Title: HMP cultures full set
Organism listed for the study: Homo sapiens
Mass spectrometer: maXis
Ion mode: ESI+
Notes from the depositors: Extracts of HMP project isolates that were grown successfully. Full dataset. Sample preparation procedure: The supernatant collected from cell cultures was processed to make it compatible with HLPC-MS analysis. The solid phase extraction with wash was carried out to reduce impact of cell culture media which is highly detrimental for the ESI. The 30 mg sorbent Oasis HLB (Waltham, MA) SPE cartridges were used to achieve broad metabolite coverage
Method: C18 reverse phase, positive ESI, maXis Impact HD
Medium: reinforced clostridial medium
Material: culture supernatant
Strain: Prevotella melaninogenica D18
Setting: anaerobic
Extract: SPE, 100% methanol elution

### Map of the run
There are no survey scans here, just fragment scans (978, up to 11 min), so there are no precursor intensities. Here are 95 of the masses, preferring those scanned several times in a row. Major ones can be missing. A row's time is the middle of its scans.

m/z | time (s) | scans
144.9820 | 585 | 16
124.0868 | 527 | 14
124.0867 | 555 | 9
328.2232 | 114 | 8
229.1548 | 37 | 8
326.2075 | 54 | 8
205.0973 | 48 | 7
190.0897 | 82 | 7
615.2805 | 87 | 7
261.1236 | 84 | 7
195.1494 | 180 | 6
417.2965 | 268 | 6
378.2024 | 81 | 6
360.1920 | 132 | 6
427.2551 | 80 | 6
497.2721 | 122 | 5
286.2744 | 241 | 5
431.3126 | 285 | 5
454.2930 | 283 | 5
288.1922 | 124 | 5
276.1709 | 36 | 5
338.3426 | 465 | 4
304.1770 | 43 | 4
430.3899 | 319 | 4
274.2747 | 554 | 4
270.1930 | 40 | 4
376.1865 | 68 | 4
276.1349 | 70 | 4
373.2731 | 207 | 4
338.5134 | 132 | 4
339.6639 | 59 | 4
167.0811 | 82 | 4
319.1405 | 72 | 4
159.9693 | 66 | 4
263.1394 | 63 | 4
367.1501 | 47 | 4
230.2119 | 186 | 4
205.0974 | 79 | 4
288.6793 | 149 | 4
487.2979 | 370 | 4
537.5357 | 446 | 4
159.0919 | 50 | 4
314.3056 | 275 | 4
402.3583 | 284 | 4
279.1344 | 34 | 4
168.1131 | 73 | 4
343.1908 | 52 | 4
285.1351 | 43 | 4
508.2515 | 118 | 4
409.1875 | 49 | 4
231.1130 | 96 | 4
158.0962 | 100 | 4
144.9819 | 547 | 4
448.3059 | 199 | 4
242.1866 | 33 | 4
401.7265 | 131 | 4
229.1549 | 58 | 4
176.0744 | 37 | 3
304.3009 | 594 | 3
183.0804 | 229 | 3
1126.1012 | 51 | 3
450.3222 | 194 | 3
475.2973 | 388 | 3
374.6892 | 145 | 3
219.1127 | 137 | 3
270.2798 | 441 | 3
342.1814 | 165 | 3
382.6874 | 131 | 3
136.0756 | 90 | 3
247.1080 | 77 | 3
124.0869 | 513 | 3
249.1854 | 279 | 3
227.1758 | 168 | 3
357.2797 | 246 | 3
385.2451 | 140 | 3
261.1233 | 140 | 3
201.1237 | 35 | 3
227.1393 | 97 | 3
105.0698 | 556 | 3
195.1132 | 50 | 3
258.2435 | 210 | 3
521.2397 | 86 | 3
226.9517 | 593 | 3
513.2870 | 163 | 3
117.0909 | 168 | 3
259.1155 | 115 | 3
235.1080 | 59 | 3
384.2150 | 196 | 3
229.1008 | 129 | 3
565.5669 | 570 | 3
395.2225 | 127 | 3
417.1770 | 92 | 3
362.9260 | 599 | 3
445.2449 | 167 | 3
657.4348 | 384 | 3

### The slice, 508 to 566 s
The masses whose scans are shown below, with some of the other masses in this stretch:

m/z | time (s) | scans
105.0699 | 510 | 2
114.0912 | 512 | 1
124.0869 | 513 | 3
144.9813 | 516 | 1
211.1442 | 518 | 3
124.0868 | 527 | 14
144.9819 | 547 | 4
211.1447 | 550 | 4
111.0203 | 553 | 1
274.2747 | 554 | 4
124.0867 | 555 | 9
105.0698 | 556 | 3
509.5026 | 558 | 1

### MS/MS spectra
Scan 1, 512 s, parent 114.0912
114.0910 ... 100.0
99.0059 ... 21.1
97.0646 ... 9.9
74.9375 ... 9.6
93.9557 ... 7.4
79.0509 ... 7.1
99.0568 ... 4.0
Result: Ion formula C6H12NO+; adduct and structure open.

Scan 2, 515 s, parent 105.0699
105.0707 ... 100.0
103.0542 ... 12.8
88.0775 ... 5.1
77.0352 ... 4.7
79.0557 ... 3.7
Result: Ion formula C8H9+; adduct and structure open.

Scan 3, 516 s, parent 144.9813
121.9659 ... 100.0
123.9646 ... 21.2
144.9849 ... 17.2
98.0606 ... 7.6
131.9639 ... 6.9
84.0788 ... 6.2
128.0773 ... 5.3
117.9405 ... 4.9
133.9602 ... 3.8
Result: Reads as inorganic or metal-containing ion.

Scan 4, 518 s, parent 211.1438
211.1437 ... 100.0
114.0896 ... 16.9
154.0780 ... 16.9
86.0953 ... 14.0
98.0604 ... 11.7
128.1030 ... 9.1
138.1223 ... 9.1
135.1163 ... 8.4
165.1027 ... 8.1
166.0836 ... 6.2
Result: Ion formula C11H19N2O2+; adduct and structure open.

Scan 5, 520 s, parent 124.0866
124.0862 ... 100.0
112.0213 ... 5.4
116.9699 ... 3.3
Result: Ion formula C6H10N3+; adduct and structure open. A better scan would help confirm this.

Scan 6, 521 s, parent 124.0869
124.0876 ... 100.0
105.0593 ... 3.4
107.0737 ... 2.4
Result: Ion formula C6H10N3+; adduct and structure open. A better scan would help confirm this.

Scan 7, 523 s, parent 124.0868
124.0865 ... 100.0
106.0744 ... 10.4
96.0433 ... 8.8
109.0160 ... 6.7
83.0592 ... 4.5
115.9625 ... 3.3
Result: Best ion formula, uncertain: C6H10N3+.

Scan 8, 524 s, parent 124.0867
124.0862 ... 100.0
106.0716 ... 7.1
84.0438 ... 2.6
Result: Ion formula C6H10N3+; adduct and structure open. A better scan would help confirm this.

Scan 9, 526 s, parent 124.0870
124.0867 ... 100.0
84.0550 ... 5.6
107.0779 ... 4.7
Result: C6H10N3+; most likely C6H9N3 as [M+H]+. No structure assigned. A better scan would help confirm this.
Annotated peaks:
  84.0550 C3H6N3+
  124.0867 precursor

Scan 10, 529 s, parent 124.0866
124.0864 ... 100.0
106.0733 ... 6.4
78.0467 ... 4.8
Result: Ion formula C6H10N3+; adduct and structure open. A better scan would help confirm this.

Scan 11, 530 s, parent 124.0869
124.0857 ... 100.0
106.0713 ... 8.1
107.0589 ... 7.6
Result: Best ion formula, uncertain: C6H10N3+. A better scan would help confirm this.

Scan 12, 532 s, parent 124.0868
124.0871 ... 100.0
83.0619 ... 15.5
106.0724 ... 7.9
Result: Ion formula C6H10N3+; adduct and structure open. A better scan would help confirm this.

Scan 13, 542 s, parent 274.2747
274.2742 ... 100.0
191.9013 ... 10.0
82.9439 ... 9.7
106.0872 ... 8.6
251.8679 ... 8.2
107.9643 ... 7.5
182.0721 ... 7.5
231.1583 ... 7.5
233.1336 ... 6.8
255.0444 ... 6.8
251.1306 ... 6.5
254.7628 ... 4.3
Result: Best ion formula, uncertain: C16H36NO2+.

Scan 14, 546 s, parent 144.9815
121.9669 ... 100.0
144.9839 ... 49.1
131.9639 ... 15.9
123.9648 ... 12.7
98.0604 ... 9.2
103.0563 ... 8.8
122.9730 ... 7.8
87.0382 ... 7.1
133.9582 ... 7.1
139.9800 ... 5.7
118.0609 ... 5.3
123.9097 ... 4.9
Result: Reads as inorganic or metal-containing ion.

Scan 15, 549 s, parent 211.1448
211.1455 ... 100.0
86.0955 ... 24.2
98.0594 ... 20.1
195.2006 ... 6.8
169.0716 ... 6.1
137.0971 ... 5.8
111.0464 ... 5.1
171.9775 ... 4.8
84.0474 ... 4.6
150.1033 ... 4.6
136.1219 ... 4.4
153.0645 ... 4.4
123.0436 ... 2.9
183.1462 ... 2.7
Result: C11H19N2O2+; most likely C11H18N2O2 as [M+H]+. No structure assigned.
Annotated peaks:
  86.0955 C5H12N+
  98.0594 C5H8NO+
  123.0436 C7H7O2+
  137.0971 C9H13O+
  150.1033 C10H14O+•
  211.1455 precursor

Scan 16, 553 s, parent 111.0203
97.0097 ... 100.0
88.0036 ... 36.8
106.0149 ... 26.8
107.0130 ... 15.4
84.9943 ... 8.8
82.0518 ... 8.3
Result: Ion formula C2H8O3P+; adduct and structure open. A better scan would help confirm this. Much of the strong signal is not assigned to this ion.

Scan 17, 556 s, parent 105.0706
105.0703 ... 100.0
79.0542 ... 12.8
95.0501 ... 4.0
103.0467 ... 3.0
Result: C8H9+; most likely C8H10O as [M+H-H2O]+. No structure assigned. A better scan would help confirm this.
Annotated peaks:
  79.0542 C6H7+
  105.0703 precursor
Structure candidates for C8H10O [M+H-H2O]+, most likely first:
  4-Methylbenzyl alcohol, Cc1ccc(CO)cc1, p=0.12
  1-Phenylethanol, CC(O)c1ccccc1, p=0.07
  2-Phenylethanol, OCCc1ccccc1, p=0.06
  2-Methylbenzyl alcohol, Cc1ccccc1CO, p=0.04
  4-Ethylphenol, CCc1ccc(O)cc1, p=0.04
  other, p=0.67

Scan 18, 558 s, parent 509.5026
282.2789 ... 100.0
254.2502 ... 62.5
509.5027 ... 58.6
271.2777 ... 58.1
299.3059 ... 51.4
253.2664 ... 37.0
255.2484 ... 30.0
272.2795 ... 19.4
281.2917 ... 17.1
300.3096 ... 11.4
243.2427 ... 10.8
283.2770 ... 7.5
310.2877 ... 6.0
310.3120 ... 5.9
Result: Ion formula C32H65N2O2+; adduct and structure open. A better scan would help confirm this.

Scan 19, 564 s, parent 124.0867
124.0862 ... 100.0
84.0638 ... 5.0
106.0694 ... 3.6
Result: Best ion formula, uncertain: C6H10N3+. A better scan would help confirm this.

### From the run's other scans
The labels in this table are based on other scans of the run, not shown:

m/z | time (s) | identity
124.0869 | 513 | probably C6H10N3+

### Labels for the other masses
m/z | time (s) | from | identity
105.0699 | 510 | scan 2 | probably C8H9+
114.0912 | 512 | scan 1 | probably C6H12NO+
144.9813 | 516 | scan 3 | probably an inorganic or metal-containing ion
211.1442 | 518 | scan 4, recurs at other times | probably C11H19N2O2+ (perhaps background, or a peak's tail)
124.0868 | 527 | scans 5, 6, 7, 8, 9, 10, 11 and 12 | probably C6H9N3 [M+H]+
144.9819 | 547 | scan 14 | probably an inorganic or metal-containing ion
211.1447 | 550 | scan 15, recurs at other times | probably C11H18N2O2 [M+H]+ (perhaps background, or a peak's tail)
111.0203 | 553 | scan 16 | probably C2H8O3P+ (the spectrum may be mixed)
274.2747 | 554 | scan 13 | tentatively C16H36NO2+
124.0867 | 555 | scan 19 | tentatively C6H10N3+
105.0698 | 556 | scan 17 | probably C8H10O [M+H-H2O]+
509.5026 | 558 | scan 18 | probably C32H65N2O2+